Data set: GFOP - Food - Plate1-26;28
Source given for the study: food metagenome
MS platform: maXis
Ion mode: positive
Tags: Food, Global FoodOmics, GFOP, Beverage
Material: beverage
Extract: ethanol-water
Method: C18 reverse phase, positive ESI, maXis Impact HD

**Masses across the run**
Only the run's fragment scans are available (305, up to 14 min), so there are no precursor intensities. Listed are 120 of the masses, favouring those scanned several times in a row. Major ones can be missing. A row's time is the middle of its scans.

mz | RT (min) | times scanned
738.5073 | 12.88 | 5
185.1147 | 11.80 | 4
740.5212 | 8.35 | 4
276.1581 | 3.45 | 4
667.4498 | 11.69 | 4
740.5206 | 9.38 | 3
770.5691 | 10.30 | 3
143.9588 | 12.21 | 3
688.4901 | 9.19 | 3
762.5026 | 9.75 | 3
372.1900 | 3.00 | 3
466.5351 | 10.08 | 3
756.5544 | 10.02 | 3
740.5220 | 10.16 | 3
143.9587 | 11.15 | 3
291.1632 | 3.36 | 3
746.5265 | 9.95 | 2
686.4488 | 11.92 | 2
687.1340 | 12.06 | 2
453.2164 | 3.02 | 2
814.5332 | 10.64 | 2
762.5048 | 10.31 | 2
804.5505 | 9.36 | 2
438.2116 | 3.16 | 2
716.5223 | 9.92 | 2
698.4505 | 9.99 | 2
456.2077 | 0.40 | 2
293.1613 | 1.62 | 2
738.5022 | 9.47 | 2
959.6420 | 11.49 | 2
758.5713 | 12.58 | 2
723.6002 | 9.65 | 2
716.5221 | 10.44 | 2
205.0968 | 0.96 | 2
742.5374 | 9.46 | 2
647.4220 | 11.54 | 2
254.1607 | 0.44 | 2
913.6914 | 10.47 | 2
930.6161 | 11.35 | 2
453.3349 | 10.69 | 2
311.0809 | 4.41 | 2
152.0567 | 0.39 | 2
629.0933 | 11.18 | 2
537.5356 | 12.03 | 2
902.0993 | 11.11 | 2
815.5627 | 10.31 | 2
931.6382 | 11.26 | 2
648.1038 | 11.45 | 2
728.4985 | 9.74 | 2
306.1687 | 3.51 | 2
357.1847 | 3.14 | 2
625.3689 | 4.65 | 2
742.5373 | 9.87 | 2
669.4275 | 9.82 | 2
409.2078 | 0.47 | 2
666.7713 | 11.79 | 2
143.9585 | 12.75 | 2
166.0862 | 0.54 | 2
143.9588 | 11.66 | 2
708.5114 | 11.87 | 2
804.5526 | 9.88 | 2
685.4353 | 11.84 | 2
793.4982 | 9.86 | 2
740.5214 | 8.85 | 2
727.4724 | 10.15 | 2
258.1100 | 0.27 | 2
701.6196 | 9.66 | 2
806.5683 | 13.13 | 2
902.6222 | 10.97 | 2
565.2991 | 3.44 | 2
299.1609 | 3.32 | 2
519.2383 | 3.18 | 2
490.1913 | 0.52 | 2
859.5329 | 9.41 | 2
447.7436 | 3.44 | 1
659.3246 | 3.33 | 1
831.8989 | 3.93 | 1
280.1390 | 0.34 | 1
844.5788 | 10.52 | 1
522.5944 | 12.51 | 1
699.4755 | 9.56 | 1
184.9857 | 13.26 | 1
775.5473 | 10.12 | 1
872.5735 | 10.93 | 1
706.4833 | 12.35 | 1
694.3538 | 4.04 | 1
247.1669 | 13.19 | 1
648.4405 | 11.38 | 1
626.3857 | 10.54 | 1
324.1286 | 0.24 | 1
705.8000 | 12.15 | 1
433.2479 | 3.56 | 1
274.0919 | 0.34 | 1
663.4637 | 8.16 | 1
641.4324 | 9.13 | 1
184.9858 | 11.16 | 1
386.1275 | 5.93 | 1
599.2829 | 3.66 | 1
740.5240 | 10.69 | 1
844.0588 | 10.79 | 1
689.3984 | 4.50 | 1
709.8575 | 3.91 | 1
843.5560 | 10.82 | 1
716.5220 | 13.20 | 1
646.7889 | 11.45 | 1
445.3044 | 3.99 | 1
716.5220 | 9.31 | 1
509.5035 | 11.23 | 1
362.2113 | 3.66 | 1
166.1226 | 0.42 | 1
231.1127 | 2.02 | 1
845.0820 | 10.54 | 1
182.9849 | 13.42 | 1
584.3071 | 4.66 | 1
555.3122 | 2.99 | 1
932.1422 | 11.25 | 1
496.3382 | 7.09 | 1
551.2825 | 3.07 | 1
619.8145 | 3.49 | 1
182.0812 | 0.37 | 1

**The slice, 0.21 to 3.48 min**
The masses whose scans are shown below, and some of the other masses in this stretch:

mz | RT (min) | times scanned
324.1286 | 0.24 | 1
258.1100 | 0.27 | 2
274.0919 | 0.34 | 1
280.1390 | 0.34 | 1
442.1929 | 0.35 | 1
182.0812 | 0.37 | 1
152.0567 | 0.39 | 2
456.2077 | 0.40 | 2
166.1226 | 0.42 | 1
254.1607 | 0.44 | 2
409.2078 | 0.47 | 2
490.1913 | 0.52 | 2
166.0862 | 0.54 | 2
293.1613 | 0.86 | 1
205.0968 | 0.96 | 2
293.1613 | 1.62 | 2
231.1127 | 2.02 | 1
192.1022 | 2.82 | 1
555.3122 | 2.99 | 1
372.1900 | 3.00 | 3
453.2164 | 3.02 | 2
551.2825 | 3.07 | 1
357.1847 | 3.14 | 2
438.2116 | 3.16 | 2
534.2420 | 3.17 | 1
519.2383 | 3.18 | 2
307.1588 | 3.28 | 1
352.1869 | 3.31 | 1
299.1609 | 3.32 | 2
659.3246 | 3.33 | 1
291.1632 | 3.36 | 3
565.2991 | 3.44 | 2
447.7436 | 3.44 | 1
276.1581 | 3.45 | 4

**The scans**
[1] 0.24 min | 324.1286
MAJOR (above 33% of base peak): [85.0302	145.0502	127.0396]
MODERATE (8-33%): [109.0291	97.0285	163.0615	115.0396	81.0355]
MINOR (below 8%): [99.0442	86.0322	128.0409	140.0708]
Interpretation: C12H22NO9+; most likely C12H18O9 as [M+NH4]+. No structure assigned.
Fragment ions: 97.0285 C5H5O2+ | 99.0442 C5H7O2+ | 109.0291 C6H5O2+ | 115.0396 C5H7O3+ | 127.0396 C6H7O3+ | 145.0502 C6H9O4+

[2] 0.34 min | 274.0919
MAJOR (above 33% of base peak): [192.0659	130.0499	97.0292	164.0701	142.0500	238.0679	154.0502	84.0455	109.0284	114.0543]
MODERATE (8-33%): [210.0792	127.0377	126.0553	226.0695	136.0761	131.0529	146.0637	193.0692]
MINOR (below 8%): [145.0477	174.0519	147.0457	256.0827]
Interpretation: C11H16NO7+; most likely C11H15NO7 as [M+H]+. No structure assigned.
Fragment ions: 97.0292 C5H5O2+ | 109.0284 C6H5O2+ | 114.0543 C5H8NO2+ | 126.0553 C6H8NO2+ | 130.0499 C5H8NO3+ | 136.0761 C8H10NO+ | 142.0500 C6H8NO3+ | 154.0502 C7H8NO3+ | 164.0701 C9H10NO2+ | 192.0659 C10H10NO3+ | 256.0827 C11H14NO6+ loss of H2O
Possible structures for C11H17NO8 [M+H-H2O]+ (probability): O=C(O)C1CCC(=O)N1CC1(O)OCC(O)C(O)C1O: 0.08 | N-Fructosyl pyroglutamate, O=C(O)C1CCC(=O)N1CC1(O)OC(CO)C(O)C1O: 0.07 | none of these: 0.85

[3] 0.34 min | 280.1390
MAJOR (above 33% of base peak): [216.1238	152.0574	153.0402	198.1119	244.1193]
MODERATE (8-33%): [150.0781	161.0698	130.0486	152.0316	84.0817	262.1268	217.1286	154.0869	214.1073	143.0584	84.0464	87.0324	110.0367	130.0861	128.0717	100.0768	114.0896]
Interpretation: C11H22NO7+; most likely C11H21NO7 as [M+H]+. No structure assigned. This scan alone may not settle the call.
Fragment ions: 84.0817 C5H10N+ | 110.0367 C6H6O2+• | 128.0717 C6H10NO2+ | 130.0861 C6H12NO2+ | 153.0402 C4H9O6+ | 154.0869 C8H12NO2+ | 198.1119 C10H16NO3+ | 214.1073 C10H16NO4+ | 216.1238 C10H18NO4+ loss of CH2O2 + H2O | 244.1193 C11H18NO5+ loss of 2 H2O
Possible structures for C11H21NO7 [M+H]+ (probability): N-(1-Deoxy-1-fructosyl)valine, CC(C)C(NCC1(O)OC(CO)C(O)C1O)C(=O)O: 0.07 | CC(C)C(NCC(=O)C(O)C(O)C(O)CO)C(=O)O: 0.06 | N-(1-deoxy-fructopyranos-1-yl)-valine betaine, CC(C)C(NCC1(O)OCC(O)C(O)C1O)C(=O)O: 0.05 | none of these: 0.82

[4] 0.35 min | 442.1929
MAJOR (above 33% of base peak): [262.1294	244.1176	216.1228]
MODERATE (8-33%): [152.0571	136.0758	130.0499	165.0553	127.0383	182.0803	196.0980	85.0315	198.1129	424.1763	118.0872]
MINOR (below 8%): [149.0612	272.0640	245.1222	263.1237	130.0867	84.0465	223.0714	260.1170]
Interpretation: C17H32NO12+; most likely C17H31NO12 as [M+H]+. No structure assigned.
Fragment ions: 118.0872 C5H12NO2+ | 127.0383 C6H7O3+ | 130.0499 C5H8NO3+ | 130.0867 C6H12NO2+ | 136.0758 C8H10NO+ | 165.0553 C9H9O3+ | 198.1129 C10H16NO3+ | 216.1228 C10H18NO4+ | 244.1176 C11H18NO5+ | 262.1294 C11H20NO6+

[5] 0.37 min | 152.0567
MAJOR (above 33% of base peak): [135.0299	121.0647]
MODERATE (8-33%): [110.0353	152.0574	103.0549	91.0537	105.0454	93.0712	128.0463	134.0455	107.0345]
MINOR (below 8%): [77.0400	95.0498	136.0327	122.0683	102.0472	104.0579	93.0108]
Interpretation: Composition C5H6N5O+; not identified further. This scan alone may not settle the call.
Fragment ions: 107.0345 C4H3N4+ loss of CH3NO | 110.0353 C4H4N3O+ loss of CH2N2 | 134.0455 C5H4N5+ loss of H2O | 135.0299 C5H3N4O+ loss of NH3 | 152.0574 precursor

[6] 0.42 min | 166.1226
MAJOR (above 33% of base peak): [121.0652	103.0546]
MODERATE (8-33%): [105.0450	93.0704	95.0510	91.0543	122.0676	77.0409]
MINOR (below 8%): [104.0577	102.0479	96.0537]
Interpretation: Composition C10H16NO+; not identified further.
Fragment ions: 91.0543 C7H7+ loss of C3H9NO | 93.0704 C7H9+ loss of C3H7NO | 103.0546 C8H7+ | 121.0652 C8H9O+ loss of C2H7N

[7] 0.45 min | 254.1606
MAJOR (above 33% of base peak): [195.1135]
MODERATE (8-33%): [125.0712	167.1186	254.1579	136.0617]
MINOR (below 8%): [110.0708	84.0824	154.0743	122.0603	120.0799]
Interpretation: Tentatively Verpacamide A, NC(N)=NCCCC1NC(=O)C2CCCN2C1=O or a related isomer (C11H19N5O2, [M+H]+). Likely class: Carboxylic acids and derivatives.
Fragment ions: 110.0708 C5H8N3+ | 122.0603 C7H8NO+ | 125.0712 C6H9N2O+ | 136.0617 C5H6N5+ | 167.1186 C9H15N2O+ loss of C2H5N3O | 195.1135 C10H15N2O2+ loss of CH5N3

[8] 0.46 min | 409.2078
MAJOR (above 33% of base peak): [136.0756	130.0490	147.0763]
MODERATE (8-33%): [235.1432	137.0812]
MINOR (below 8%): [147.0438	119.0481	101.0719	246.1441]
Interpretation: C19H29N4O6+; most likely C19H28N4O6 as [M+H]+. No structure assigned.
Fragment ions: 136.0756 C8H10NO+ | 147.0438 C9H7O2+ | 147.0763 C5H11N2O3+
Possible structures for C19H28N4O6 [M+H]+ (probability): Tyr-Val-Gln, CC(C)C(NC(=O)C(N)Cc1ccc(O)cc1)C(=O)NC(CCC(N)=O)C(=O)O: 0.45 | none of these: 0.55

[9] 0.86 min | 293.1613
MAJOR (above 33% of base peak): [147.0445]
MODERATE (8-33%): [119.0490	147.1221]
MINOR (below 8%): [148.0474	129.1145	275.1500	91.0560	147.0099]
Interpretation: C14H21N4O3+; most likely C14H20N4O3 as [M+H]+. No structure assigned. Likely class: Cinnamic acids and derivatives.
Fragment ions: 119.0490 C8H7O+ | 129.1145 C5H13N4+ | 147.0445 C9H7O2+ | 275.1500 C14H19N4O2+ loss of H2O
Possible structures for C14H20N4O3 [M+H]+ (probability): N=C(N)NCC(O)CCNC(=O)C=Cc1ccc(O)cc1: 0.14 | NC(N)=NCCC(O)CNC(=O)C=Cc1ccc(O)cc1: 0.04 | none of these: 0.82

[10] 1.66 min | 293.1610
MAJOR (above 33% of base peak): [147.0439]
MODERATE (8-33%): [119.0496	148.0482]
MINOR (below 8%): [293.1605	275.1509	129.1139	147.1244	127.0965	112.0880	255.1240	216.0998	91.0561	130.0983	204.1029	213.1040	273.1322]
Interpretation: C14H21N4O3+; most likely C14H20N4O3 as [M+H]+. No structure assigned. Likely class: Cinnamic acids and derivatives.
Fragment ions: 119.0496 C8H7O+ | 147.0439 C9H7O2+ | 293.1605 precursor
Possible structures for C14H20N4O3 [M+H]+ (probability): N=C(N)NCC(O)CCNC(=O)C=Cc1ccc(O)cc1: 0.23 | NC(N)=NCCC(O)CNC(=O)C=Cc1ccc(O)cc1: 0.04 | none of these: 0.73

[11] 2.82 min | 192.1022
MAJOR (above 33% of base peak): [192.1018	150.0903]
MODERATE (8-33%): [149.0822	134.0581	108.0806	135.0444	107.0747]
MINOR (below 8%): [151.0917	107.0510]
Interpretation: Composition C11H14NO2+; not identified further. This scan alone may not settle the call.

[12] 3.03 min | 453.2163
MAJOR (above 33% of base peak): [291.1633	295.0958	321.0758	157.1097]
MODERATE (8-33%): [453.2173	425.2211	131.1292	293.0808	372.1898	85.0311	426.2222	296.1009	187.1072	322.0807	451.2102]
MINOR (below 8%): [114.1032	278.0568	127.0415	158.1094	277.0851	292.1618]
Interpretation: Precursor loses CO to 425.2211, C6H10O5 to 291.1633. Small ions: 131.1292 C5H15N4+.

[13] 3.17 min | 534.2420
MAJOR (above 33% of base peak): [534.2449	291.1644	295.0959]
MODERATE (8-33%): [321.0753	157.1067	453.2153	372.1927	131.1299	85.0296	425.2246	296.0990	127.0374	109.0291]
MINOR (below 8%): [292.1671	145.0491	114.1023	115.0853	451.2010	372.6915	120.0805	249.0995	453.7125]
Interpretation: Small ions: 131.1299 C5H15N4+, 120.0805 C8H10N+, 114.1023 C5H12N3+, 109.0291 C6H5O2+.

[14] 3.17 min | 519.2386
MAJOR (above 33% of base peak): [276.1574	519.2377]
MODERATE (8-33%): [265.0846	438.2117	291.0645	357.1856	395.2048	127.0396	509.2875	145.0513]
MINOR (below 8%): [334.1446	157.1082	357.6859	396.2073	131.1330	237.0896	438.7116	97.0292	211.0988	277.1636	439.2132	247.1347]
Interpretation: Precursor loses C6H10O5 to 357.1856. Small ions: 157.1082 C6H13N4O+, 127.0396 C6H7O3+.

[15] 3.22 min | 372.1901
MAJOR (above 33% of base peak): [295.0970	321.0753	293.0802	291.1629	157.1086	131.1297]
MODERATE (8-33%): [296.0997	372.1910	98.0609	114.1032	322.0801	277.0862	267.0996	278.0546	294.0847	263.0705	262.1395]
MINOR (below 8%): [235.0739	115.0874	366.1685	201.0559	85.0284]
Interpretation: Small ions: 157.1086 C6H13N4O+, 131.1297 C5H15N4+, 115.0874 C5H11N2O+, 98.0609 C5H8NO+.

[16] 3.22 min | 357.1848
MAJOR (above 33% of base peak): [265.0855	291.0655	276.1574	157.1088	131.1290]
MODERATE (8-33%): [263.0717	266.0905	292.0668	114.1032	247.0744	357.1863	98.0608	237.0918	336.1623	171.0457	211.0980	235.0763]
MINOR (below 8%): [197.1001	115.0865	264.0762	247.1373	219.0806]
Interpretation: Small ions: 131.1290 C5H15N4+, 115.0865 C5H11N2O+, 98.0608 C5H8NO+.

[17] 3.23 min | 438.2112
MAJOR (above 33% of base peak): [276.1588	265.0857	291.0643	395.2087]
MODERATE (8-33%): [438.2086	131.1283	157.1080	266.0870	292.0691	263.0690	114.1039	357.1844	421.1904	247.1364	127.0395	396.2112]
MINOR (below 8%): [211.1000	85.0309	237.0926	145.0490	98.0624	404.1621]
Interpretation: Precursor loses C6H10O5 to 276.1588. Small ions: 157.1080 C6H13N4O+, 127.0395 C6H7O3+.

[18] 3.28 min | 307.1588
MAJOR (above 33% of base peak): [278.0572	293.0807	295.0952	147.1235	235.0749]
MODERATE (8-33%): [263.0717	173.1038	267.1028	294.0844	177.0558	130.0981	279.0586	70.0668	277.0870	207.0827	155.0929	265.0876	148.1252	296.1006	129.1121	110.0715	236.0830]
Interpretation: Likely metal adduct ion.

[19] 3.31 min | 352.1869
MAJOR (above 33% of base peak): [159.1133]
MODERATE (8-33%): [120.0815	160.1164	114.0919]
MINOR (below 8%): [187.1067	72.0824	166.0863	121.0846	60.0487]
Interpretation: Tentatively Ser-Val-Phe, CC(C)C(NC(=O)C(N)CO)C(=O)NC(Cc1ccccc1)C(=O)O or a related isomer (C17H25N3O5, [M+H]+).
Fragment ions: 114.0919 C6H12NO+ | 120.0815 C8H10N+ | 159.1133 C7H15N2O2+ | 166.0863 C9H12NO2+

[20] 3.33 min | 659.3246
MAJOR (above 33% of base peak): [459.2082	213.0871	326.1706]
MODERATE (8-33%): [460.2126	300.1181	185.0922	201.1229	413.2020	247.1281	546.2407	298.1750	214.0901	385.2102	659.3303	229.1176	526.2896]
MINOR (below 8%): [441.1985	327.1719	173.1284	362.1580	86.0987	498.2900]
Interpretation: C28H47N6O12+; most likely C28H46N6O12 as [M+H]+. No structure assigned.
Fragment ions: 173.1284 C8H17N2O2+ | 185.0922 C8H13N2O3+ | 201.1229 C9H17N2O3+ | 213.0871 C9H13N2O4+ | 326.1706 C15H24N3O5+ | 459.2082 C19H31N4O9+ | 546.2407 C22H36N5O11+ | 659.3303 precursor

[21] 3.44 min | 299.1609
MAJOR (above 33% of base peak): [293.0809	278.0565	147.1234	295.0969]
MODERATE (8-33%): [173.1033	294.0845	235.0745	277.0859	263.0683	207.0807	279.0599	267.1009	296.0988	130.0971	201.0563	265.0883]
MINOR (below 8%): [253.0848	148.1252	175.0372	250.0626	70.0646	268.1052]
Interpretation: Small ions: 130.0971 C5H12N3O+, 70.0646 C4H8N+.

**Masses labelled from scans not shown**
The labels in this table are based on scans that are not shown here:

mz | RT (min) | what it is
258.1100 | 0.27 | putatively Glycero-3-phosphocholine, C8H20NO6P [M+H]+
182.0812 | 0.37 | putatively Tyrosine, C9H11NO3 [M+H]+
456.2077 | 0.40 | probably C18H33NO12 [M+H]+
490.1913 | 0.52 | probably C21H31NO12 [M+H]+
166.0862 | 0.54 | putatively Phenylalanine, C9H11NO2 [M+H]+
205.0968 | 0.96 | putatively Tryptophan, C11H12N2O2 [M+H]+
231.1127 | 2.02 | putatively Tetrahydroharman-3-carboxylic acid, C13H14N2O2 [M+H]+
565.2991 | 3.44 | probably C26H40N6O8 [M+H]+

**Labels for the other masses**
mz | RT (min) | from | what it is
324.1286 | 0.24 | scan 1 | probably C12H18O9 [M+NH4]+
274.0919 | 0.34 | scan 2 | probably C11H15NO7 [M+H]+
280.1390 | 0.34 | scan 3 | probably C11H21NO7 [M+H]+
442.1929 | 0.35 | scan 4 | probably C17H31NO12 [M+H]+
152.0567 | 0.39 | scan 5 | probably C5H6N5O+
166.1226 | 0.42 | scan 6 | C10H16NO+
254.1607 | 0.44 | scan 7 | tentatively Verpacamide A or an isomer, C11H19N5O2 [M+H]+
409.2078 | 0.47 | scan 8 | probably C19H28N4O6 [M+H]+
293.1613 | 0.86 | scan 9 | probably C14H20N4O3 [M+H]+
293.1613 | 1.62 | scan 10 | probably C14H20N4O3 [M+H]+
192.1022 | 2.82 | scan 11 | probably C11H14NO2+
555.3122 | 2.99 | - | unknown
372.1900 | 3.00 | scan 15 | unknown
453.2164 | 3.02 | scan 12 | unknown
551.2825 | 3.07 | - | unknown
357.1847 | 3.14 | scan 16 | unknown
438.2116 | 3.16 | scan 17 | unknown
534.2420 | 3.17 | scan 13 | unknown
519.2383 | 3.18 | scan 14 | unknown
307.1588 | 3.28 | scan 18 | probably a metal adduct ion
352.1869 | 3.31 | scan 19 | tentatively Ser-Val-Phe or an isomer, C17H25N3O5 [M+H]+
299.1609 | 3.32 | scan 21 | unknown
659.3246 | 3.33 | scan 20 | probably C28H46N6O12 [M+H]+
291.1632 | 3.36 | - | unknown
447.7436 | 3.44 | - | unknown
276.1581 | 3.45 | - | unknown